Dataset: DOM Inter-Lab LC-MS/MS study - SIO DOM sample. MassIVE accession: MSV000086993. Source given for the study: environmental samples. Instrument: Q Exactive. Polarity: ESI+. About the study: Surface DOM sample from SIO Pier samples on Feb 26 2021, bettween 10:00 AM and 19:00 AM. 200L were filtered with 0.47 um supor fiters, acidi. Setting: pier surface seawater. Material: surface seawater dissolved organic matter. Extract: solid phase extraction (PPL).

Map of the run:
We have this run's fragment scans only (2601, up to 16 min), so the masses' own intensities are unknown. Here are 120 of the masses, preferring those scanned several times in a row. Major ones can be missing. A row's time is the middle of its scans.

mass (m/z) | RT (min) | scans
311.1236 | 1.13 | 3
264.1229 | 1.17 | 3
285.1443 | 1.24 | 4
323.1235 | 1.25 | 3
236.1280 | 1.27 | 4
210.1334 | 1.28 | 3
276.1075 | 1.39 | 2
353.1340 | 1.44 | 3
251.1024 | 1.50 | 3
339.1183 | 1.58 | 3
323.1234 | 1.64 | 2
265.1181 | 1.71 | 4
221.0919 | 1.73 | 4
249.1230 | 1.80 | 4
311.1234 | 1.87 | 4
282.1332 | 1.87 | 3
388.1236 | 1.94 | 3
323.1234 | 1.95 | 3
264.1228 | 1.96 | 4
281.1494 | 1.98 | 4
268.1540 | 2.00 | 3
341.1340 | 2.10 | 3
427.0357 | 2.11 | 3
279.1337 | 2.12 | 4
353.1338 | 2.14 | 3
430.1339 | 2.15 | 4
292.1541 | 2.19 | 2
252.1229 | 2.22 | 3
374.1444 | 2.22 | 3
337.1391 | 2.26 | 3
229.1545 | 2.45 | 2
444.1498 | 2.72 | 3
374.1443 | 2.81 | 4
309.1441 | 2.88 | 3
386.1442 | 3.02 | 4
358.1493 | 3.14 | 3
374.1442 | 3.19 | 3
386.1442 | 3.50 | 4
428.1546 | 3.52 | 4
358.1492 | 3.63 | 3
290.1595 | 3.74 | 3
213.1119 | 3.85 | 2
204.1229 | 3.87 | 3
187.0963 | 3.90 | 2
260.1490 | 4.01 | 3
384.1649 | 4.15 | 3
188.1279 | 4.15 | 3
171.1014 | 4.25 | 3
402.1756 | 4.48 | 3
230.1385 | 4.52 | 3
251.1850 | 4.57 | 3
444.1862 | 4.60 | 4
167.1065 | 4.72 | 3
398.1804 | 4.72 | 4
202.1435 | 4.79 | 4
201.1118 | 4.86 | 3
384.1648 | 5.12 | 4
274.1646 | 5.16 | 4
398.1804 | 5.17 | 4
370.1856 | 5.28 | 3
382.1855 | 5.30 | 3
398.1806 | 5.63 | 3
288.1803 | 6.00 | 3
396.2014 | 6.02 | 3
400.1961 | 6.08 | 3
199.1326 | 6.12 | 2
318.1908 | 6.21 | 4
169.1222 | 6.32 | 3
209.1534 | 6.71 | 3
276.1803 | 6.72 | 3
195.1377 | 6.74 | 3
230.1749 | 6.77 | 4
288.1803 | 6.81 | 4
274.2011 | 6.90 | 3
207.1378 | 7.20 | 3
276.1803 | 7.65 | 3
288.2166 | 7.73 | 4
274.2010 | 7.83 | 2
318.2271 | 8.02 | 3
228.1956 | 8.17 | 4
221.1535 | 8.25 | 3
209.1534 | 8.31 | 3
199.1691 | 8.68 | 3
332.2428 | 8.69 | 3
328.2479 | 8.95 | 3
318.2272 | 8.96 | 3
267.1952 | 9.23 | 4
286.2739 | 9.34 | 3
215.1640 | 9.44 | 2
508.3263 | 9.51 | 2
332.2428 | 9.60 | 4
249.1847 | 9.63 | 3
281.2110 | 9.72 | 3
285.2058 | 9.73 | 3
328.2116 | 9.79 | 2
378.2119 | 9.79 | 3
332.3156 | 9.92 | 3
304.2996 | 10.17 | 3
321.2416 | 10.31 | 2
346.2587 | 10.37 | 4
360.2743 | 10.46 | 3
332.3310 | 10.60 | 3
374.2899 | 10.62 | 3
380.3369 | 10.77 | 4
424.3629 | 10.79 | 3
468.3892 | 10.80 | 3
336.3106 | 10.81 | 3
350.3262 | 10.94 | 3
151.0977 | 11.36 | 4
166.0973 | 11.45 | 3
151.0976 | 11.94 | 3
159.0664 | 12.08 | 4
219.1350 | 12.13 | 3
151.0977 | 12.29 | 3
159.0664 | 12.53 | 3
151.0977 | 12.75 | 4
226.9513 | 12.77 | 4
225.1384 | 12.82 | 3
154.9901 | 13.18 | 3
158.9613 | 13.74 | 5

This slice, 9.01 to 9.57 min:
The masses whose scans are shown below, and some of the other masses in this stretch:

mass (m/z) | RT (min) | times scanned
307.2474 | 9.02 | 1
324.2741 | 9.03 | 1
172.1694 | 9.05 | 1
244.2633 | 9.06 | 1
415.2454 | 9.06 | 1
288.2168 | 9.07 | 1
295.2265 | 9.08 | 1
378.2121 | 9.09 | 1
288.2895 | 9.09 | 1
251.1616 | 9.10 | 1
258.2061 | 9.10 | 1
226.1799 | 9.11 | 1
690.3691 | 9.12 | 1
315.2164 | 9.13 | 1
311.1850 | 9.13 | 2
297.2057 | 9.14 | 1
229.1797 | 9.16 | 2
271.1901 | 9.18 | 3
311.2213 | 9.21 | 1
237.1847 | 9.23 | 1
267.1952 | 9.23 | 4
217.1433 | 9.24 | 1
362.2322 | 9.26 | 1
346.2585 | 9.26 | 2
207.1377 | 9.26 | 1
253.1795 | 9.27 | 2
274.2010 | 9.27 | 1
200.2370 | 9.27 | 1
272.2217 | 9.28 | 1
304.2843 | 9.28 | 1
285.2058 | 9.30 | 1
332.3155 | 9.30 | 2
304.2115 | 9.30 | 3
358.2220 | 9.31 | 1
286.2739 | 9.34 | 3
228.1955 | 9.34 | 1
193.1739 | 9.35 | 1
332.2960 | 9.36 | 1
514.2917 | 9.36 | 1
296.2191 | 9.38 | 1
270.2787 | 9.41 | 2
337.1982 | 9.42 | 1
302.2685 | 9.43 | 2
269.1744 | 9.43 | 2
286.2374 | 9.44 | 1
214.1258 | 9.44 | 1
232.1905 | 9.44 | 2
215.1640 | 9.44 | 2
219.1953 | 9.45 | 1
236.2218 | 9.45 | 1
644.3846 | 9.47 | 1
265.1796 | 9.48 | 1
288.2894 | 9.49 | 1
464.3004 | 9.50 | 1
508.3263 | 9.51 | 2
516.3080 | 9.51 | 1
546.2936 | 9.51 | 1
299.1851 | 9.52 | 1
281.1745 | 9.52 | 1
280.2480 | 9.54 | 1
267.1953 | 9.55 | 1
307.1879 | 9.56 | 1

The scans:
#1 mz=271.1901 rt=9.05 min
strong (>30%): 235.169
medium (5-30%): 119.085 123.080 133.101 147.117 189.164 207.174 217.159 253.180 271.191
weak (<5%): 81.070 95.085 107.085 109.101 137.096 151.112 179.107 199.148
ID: The ion is C15H27O4+. Estimated probability 1.00.
Annotated peaks:
271.191 = C15H27O4+ (precursor)
253.180 = C15H25O3+ (H2O lost)
235.169 = C15H23O2+ (2 H2O lost)
217.159 = C15H21O+ (3 H2O lost)
207.174 = C14H23O+ (CH2O2 + H2O lost)
189.164 = C14H21+
147.117 = C11H15+
133.101 = C10H13+
119.085 = C9H11+
95.085 = C7H11+

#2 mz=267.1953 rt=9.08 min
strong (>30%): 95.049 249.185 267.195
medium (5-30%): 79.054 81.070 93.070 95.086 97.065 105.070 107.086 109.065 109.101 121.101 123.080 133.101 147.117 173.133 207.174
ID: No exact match. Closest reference: FA 18:2;O3 ([M+H-2H2O]+ 293.2111), shifted by -26.0157 (-C2H2). That gives C16H27O3+. The scaffold is a hypothesis.
Annotated peaks:
267.195 = C16H27O3+ (precursor)
249.185 = C16H25O2+ (H2O lost)
173.133 = C13H17+
147.117 = C11H15+
133.101 = C10H13+
109.101 = C8H13+
109.065 = C7H9O+
107.086 = C8H11+
105.070 = C8H9+
97.065 = C6H9O+
95.086 = C7H11+
95.049 = C6H7O+
93.070 = C7H9+
81.070 = C6H9+
79.054 = C6H7+

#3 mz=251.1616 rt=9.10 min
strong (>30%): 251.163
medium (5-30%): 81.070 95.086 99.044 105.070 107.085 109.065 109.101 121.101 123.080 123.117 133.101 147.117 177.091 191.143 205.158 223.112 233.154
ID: By mass alone: 123.117 C9H15+, 109.101 C8H13+, 99.044 C5H7O2+, 95.086 C7H11+, 81.070 C6H9+. Formula: undetermined. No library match.

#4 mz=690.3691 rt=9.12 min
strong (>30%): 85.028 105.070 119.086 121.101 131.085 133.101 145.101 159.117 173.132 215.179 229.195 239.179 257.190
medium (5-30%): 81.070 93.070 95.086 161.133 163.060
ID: Best ion formula, uncertain: C33H56NO14+.
Annotated peaks:
257.190 = C18H25O+
239.179 = C18H23+
229.195 = C17H25+
215.179 = C16H23+
173.132 = C13H17+
163.060 = C6H11O5+
161.133 = C12H17+
159.117 = C12H15+
145.101 = C11H13+
133.101 = C10H13+
131.085 = C10H11+
119.086 = C9H11+
105.070 = C8H9+
95.086 = C7H11+
93.070 = C7H9+
85.028 = C4H5O2+
81.070 = C6H9+

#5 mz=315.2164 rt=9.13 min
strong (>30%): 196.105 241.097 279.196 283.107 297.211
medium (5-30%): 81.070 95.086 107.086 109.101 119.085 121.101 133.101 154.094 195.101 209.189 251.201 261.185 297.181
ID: The ion is C17H31O5+.

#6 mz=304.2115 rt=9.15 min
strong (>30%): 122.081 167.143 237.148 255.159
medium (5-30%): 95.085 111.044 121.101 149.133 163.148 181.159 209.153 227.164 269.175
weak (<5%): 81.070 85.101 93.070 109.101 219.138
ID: The ion is C15H30NO5+. Estimated probability 1.00.
Annotated peaks:
269.175 = C15H25O4+ (H2O + NH3 lost)
255.159 = C14H23O4+
237.148 = C14H21O3+
227.164 = C13H23O3+ (C2H7NO2 lost)
219.138 = C14H19O2+
209.153 = C13H21O2+
181.159 = C12H21O+
167.143 = C11H19O+
163.148 = C12H19+
149.133 = C11H17+
111.044 = C6H7O2+
109.101 = C8H13+
95.085 = C7H11+
93.070 = C7H9+
85.101 = C6H13+
81.070 = C6H9+

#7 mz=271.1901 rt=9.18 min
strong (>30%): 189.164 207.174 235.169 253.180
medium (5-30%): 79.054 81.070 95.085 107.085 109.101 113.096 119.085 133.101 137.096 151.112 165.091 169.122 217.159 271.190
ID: Likely formula C15H26O4 ([M+H]+, ion C15H27O4+). Estimated probability 0.83.
Annotated peaks:
271.190 = C15H27O4+ (precursor)
253.180 = C15H25O3+ (H2O lost)
235.169 = C15H23O2+ (2 H2O lost)
217.159 = C15H21O+ (3 H2O lost)
207.174 = C14H23O+ (CH2O2 + H2O lost)
189.164 = C14H21+
169.122 = C10H17O2+
151.112 = C10H15O+
137.096 = C9H13O+
133.101 = C10H13+
119.085 = C9H11+
113.096 = C7H13O+
109.101 = C8H13+
107.085 = C8H11+
95.085 = C7H11+
81.070 = C6H9+
79.054 = C6H7+

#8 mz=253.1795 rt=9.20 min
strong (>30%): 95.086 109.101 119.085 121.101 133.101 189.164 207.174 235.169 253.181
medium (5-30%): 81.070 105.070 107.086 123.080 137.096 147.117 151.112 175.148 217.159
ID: The ion is C15H25O3+. Estimated probability 1.00.
Annotated peaks:
253.181 = C15H25O3+ (precursor)
235.169 = C15H23O2+ (H2O lost)
217.159 = C15H21O+ (2 H2O lost)
207.174 = C14H23O+ (CH2O2 lost)
189.164 = C14H21+ (CH2O2 + H2O lost)
175.148 = C13H19+ (C2H6O3 lost)
151.112 = C10H15O+
147.117 = C11H15+
137.096 = C9H13O+
133.101 = C10H13+
119.085 = C9H11+
109.101 = C8H13+
107.086 = C8H11+
105.070 = C8H9+
95.086 = C7H11+
81.070 = C6H9+

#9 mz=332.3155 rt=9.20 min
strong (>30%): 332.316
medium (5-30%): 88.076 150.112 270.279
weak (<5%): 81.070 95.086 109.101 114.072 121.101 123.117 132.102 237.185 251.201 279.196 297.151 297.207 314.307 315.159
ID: Likely formula C19H41NO3 ([M+H]+, ion C19H42NO3+). Estimated probability 0.79.
Possible structures for C19H41NO3 [M+H]+ (probability):
CCCCCCCCCCCCCN(CCO)CCOCCO (in silico) 12%
something else 88%
Annotated peaks:
332.316 = C19H42NO3+ (precursor)
270.279 = C17H36NO+ (C2H6O2 lost)
150.112 = C6H16NO3+
132.102 = C6H14NO2+
123.117 = C9H15+
109.101 = C8H13+
95.086 = C7H11+
88.076 = C4H10NO+
81.070 = C6H9+

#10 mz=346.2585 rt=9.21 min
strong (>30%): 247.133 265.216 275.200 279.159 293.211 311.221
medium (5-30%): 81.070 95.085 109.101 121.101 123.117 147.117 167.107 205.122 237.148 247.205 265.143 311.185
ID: Likely formula C18H32O5 ([M+NH4]+, ion C18H36NO5+).

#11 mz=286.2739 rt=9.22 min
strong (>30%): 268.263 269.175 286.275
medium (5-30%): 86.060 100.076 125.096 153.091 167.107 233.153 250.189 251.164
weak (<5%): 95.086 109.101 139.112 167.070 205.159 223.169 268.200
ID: Likely formula C17H35NO2 ([M+H]+, ion C17H36NO2+). Estimated probability 0.92.
Annotated peaks:
286.275 = C17H36NO2+ (precursor)
268.263 = C17H34NO+ (H2O lost)
125.096 = C8H13O+
109.101 = C8H13+
100.076 = C5H10NO+
95.086 = C7H11+
86.060 = C4H8NO+

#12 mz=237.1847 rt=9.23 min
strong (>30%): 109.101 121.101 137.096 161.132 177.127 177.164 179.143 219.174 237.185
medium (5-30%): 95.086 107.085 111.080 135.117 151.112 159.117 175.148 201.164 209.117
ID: The ion is C15H25O2+. Estimated probability 1.00. Likely class: Prenol lipids. Possibly formed in the source.
Annotated peaks:
237.185 = C15H25O2+ (precursor)
219.174 = C15H23O+ (H2O lost)
201.164 = C15H21+ (2 H2O lost)
179.143 = C12H19O+ (C3H6O lost)
177.164 = C13H21+ (C2H4O2 lost)
177.127 = C12H17O+ (C3H8O lost)
175.148 = C13H19+ (C2H6O2 lost)
161.132 = C12H17+ (C3H8O2 lost)
159.117 = C12H15+
151.112 = C10H15O+ (C5H10O lost)
137.096 = C9H13O+
135.117 = C10H15+
111.080 = C7H11O+
109.101 = C8H13+
107.085 = C8H11+
95.086 = C7H11+

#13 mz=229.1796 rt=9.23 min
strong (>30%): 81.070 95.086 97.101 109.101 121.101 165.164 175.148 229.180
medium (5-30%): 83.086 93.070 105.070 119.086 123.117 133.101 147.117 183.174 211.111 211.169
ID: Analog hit: Brassylic acid | O=C(O)CCCCCCCCCCCC(=O)O | [M+H-H2O]+ | delta +2.0157 | +H2. That gives C13H25O3+. The formula is firmer than the structure.
Annotated peaks:
229.180 = C13H25O3+ (precursor)
211.169 = C13H23O2+ (H2O lost)
183.174 = C12H23O+ (CH2O2 lost)
175.148 = C13H19+ (3 H2O lost)
165.164 = C12H21+ (CH2O2 + H2O lost)
147.117 = C11H15+
133.101 = C10H13+
123.117 = C9H15+
119.086 = C9H11+
109.101 = C8H13+
105.070 = C8H9+
97.101 = C7H13+
95.086 = C7H11+
93.070 = C7H9+
83.086 = C6H11+
81.070 = C6H9+

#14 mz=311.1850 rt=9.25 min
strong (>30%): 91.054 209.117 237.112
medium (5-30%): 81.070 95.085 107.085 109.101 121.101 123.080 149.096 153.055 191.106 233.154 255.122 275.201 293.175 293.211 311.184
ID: The ion is C17H27O5+. Estimated probability 0.94.
Annotated peaks:
311.184 = C17H27O5+ (precursor)
293.175 = C17H25O4+ (H2O lost)
255.122 = C13H19O5+ (C4H8 lost)
237.112 = C13H17O4+ (C4H10O lost)
233.154 = C15H21O2+ (C2H6O3 lost)
209.117 = C12H17O3+
191.106 = C12H15O2+
153.055 = C8H9O3+
149.096 = C10H13O+
109.101 = C8H13+
107.085 = C8H11+
95.085 = C7H11+
91.054 = C7H7+
81.070 = C6H9+

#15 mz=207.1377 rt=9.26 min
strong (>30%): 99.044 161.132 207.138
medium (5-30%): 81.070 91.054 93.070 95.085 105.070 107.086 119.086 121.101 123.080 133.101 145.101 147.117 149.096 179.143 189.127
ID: The ion is C13H19O2+. Estimated probability 0.99.
Annotated peaks:
207.138 = C13H19O2+ (precursor)
189.127 = C13H17O+ (H2O lost)
179.143 = C12H19O+ (CO lost)
161.132 = C12H17+ (CH2O2 lost)
149.096 = C10H13O+ (C3H6O lost)
147.117 = C11H15+ (C2H4O2 lost)
145.101 = C11H13+ (C2H6O2 lost)
133.101 = C10H13+ (C3H6O2 lost)
119.086 = C9H11+ (C4H8O2 lost)
107.086 = C8H11+
105.070 = C8H9+
99.044 = C5H7O2+
95.085 = C7H11+
93.070 = C7H9+
91.054 = C7H7+
81.070 = C6H9+

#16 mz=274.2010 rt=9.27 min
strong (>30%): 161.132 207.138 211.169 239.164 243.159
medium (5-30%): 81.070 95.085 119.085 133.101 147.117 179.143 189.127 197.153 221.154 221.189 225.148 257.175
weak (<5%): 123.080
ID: The ion is C14H28NO4+. Estimated probability 1.00.
Annotated peaks:
257.175 = C14H25O4+ (NH3 lost)
243.159 = C13H23O4+ (CH5N lost)
239.164 = C14H23O3+ (H2O + NH3 lost)
225.148 = C13H21O3+
221.154 = C14H21O2+ (2 H2O + NH3 lost)
211.169 = C13H23O2+ (CH5NO2 lost)
207.138 = C13H19O2+
197.153 = C12H21O2+ (C2H7NO2 lost)
189.127 = C13H17O+
179.143 = C12H19O+
161.132 = C12H17+
147.117 = C11H15+
133.101 = C10H13+
119.085 = C9H11+
95.085 = C7H11+
81.070 = C6H9+

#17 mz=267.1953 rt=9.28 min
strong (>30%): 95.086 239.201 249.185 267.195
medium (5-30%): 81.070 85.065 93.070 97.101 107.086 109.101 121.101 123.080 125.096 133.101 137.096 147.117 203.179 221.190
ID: The ion is C16H27O3+. Estimated probability 0.97.
Annotated peaks:
267.195 = C16H27O3+ (precursor)
249.185 = C16H25O2+ (H2O lost)
239.201 = C15H27O2+ (CO lost)
221.190 = C15H25O+ (CH2O2 lost)
203.179 = C15H23+ (CH2O2 + H2O lost)
147.117 = C11H15+
137.096 = C9H13O+
133.101 = C10H13+
125.096 = C8H13O+
109.101 = C8H13+
107.086 = C8H11+
97.101 = C7H13+
95.086 = C7H11+
93.070 = C7H9+
85.065 = C5H9O+
81.070 = C6H9+

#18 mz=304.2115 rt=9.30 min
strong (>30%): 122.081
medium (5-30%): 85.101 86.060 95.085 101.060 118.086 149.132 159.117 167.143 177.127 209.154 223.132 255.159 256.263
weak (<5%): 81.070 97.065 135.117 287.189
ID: Best ion formula, uncertain: C15H30NO5+. Estimated probability 0.86.
Annotated peaks:
255.159 = C14H23O4+
223.132 = C13H19O3+
209.154 = C13H21O2+
177.127 = C12H17O+
167.143 = C11H19O+
159.117 = C12H15+
149.132 = C11H17+
135.117 = C10H15+
122.081 = C4H12NO3+
118.086 = C5H12NO2+
101.060 = C5H9O2+
97.065 = C6H9O+
95.085 = C7H11+
86.060 = C4H8NO+
85.101 = C6H13+
81.070 = C6H9+

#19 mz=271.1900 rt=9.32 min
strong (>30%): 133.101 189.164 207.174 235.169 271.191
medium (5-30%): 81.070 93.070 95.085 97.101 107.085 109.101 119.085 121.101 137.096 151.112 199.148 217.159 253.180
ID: Likely formula C15H26O4 ([M+H]+, ion C15H27O4+). Estimated probability 0.86.
Annotated peaks:
271.191 = C15H27O4+ (precursor)
253.180 = C15H25O3+ (H2O lost)
235.169 = C15H23O2+ (2 H2O lost)
217.159 = C15H21O+ (3 H2O lost)
207.174 = C14H23O+ (CH2O2 + H2O lost)
199.148 = C15H19+
189.164 = C14H21+
151.112 = C10H15O+
137.096 = C9H13O+
133.101 = C10H13+
119.085 = C9H11+
109.101 = C8H13+
107.085 = C8H11+
97.101 = C7H13+
95.085 = C7H11+
93.070 = C7H9+
81.070 = C6H9+

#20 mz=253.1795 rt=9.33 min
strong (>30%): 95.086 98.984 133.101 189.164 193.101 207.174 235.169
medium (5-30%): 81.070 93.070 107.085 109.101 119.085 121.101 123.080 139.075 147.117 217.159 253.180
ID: The ion is C15H25O3+. Estimated probability 1.00.
Annotated peaks:
253.180 = C15H25O3+ (precursor)
235.169 = C15H23O2+ (H2O lost)
217.159 = C15H21O+ (2 H2O lost)
207.174 = C14H23O+ (CH2O2 lost)
189.164 = C14H21+ (CH2O2 + H2O lost)
147.117 = C11H15+
139.075 = C8H11O2+
133.101 = C10H13+
119.085 = C9H11+
109.101 = C8H13+
107.085 = C8H11+
95.086 = C7H11+
93.070 = C7H9+
81.070 = C6H9+

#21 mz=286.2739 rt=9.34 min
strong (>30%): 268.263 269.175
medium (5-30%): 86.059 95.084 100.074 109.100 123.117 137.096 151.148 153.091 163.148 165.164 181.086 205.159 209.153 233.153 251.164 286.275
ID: The ion is C17H36NO2+. A better scan would help confirm this. Much of the strong signal is not assigned to this ion.

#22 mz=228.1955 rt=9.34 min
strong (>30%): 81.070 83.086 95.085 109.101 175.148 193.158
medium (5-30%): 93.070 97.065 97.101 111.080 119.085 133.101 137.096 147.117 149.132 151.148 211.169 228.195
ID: The ion is C13H26NO2+. Estimated probability 1.00.
Annotated peaks:
228.195 = C13H26NO2+ (precursor)
211.169 = C13H23O2+ (NH3 lost)
193.158 = C13H21O+ (H2O + NH3 lost)
175.148 = C13H19+ (2 H2O + NH3 lost)
151.148 = C11H19+ (C2H7NO2 lost)
149.132 = C11H17+
147.117 = C11H15+
133.101 = C10H13+
119.085 = C9H11+
111.080 = C7H11O+
109.101 = C8H13+
97.101 = C7H13+
97.065 = C6H9O+
95.085 = C7H11+
93.070 = C7H9+
83.086 = C6H11+
81.070 = C6H9+

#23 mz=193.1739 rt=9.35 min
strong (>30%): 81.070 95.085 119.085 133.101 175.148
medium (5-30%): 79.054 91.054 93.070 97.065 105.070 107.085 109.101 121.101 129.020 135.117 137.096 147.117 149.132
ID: Formula: undetermined. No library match.

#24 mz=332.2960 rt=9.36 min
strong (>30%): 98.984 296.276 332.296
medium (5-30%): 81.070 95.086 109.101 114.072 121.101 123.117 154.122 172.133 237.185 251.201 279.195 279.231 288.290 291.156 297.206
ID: Precursor loses 2 H2O to 296.276. By mass alone: 154.122 C9H16NO+, 123.117 C9H15+, 109.101 C8H13+, 95.086 C7H11+, 81.070 C6H9+. Formula: undetermined. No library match.

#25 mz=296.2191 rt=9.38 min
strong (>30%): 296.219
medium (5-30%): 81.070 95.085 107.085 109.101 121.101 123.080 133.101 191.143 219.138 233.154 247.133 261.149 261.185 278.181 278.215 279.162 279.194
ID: Precursor loses NH3 to 279.194. By mass alone: 95.085 C7H11+, 81.070 C6H9+. Formula: undetermined. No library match.

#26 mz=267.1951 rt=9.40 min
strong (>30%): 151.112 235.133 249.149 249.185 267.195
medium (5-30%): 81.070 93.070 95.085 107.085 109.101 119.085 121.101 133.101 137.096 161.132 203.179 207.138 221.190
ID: The ion is C16H27O3+. Estimated probability 1.00.
Possible structures for C16H26O3 [M+H]+ (probability):
5-Pentyl-2-furanheptanoic acid, CCCCCc1ccc(CCCCCCC(=O)O)o1 10%
3,4-Dimethyl-5-propyl-2-furanheptanoic acid, CCCc1oc(CCCCCCC(=O)O)c(C)c1C 3%
something else 87%
Annotated peaks:
267.195 = C16H27O3+ (precursor)
249.185 = C16H25O2+ (H2O lost)
221.190 = C15H25O+ (CH2O2 lost)
207.138 = C13H19O2+ (C3H8O lost)
203.179 = C15H23+ (CH2O2 + H2O lost)
161.132 = C12H17+
151.112 = C10H15O+
137.096 = C9H13O+
133.101 = C10H13+
119.085 = C9H11+
109.101 = C8H13+
107.085 = C8H11+
95.085 = C7H11+
93.070 = C7H9+
81.070 = C6H9+

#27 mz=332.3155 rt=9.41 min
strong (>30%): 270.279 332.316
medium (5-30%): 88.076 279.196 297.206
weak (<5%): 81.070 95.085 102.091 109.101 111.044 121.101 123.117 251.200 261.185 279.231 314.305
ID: The ion is C19H42NO3+. Estimated probability 0.97.
Annotated peaks:
332.316 = C19H42NO3+ (precursor)
314.305 = C19H40NO2+ (H2O lost)
270.279 = C17H36NO+ (C2H6O2 lost)
95.085 = C7H11+

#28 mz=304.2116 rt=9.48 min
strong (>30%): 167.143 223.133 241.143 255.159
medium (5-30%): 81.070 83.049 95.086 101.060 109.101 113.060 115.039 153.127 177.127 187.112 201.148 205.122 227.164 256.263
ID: Likely formula C15H26O5 ([M+NH4]+, ion C15H30NO5+). Estimated probability 0.94.
Annotated peaks:
255.159 = C14H23O4+
241.143 = C13H21O4+
227.164 = C13H23O3+ (C2H7NO2 lost)
223.133 = C13H19O3+
205.122 = C13H17O2+
201.148 = C11H21O3+
187.112 = C13H15O+
177.127 = C12H17O+
167.143 = C11H19O+
153.127 = C10H17O+
115.039 = C5H7O3+
113.060 = C6H9O2+
109.101 = C8H13+
101.060 = C5H9O2+
95.086 = C7H11+
83.049 = C5H7O+
81.070 = C6H9+

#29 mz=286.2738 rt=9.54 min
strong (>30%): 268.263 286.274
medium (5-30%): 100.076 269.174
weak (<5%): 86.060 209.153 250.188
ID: Likely formula C17H35NO2 ([M+H]+, ion C17H36NO2+). Estimated probability 0.87.
Annotated peaks:
286.274 = C17H36NO2+ (precursor)
268.263 = C17H34NO+ (H2O lost)
100.076 = C5H10NO+
86.060 = C4H8NO+

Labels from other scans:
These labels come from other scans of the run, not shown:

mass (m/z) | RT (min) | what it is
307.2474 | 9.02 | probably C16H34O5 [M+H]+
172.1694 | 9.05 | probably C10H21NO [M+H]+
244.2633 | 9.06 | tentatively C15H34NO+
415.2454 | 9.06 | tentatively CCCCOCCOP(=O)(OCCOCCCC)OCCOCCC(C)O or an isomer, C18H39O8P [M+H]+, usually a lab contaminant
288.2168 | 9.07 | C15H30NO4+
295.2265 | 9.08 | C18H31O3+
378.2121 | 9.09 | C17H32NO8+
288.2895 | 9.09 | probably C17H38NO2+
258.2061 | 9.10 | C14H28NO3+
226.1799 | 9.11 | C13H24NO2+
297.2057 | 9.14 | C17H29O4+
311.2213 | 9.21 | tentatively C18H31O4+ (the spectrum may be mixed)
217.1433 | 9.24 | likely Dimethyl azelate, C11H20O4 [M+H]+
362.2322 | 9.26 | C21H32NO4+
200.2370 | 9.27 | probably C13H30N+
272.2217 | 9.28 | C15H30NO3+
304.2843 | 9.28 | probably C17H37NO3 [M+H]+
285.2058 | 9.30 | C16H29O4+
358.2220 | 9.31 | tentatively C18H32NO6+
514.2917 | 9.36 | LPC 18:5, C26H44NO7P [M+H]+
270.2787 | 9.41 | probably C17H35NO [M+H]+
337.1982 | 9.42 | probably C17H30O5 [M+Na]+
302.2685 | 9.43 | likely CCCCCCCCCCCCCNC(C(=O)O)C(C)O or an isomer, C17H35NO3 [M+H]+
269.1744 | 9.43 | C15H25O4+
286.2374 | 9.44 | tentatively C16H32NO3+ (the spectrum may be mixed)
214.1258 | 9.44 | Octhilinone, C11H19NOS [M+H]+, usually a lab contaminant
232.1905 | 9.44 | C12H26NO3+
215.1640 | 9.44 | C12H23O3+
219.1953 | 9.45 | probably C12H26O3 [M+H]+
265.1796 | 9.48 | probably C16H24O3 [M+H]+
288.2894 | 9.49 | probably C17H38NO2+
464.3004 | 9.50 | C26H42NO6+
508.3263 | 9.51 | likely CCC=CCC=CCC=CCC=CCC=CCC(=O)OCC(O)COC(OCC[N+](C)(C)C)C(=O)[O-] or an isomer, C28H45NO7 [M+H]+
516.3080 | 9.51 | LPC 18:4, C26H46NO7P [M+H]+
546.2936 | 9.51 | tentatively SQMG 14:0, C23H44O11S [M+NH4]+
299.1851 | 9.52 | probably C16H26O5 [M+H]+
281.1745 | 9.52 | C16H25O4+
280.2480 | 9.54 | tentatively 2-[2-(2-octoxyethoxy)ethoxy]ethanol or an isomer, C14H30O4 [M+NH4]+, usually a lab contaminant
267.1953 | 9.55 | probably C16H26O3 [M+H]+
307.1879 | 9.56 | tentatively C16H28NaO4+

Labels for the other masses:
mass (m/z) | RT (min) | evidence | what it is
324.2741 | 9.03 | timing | probably [M+NH4]+ of the molecule that gives 307.2474 (C16H34O5)
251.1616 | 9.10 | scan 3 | not assigned
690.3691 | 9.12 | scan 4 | tentatively C33H56NO14+
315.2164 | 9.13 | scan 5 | probably C17H31O5+
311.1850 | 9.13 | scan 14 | C17H27O5+
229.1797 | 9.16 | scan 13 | C13H25O3+
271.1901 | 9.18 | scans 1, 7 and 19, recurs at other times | probably C15H26O4 [M+H]+ (perhaps background, or a peak's tail)
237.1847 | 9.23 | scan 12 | C15H25O2+
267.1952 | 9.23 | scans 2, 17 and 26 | C16H27O3+
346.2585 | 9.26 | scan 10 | probably C18H32O5 [M+NH4]+
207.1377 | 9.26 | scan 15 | C13H19O2+
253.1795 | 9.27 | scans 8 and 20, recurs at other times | C15H25O3+ (perhaps background, or a peak's tail)
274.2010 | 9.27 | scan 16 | C14H28NO4+, in a PEG-type series, so probably a contaminant
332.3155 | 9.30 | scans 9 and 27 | probably C19H41NO3 [M+H]+
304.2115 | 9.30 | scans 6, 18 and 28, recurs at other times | probably C15H26O5 [M+NH4]+ (perhaps background, or a peak's tail)
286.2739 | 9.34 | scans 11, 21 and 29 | probably C17H35NO2 [M+H]+
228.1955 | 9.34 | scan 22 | C13H26NO2+
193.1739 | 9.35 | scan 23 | not assigned
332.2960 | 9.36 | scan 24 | not assigned
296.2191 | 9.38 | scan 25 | not assigned
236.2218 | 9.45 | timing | probably [M+NH4]+ of the molecule that gives 219.1953 (C12H26O3)
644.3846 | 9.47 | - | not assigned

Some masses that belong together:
- At 9.02 min, 2 masses probably come from one molecule, C16H34O5: 307.2474 [M+H]+ and 324.2741 [M+NH4]+.
- At 9.45 min, 2 masses probably come from one molecule, C12H26O3: 219.1953 [M+H]+ and 236.2218 [M+NH4]+.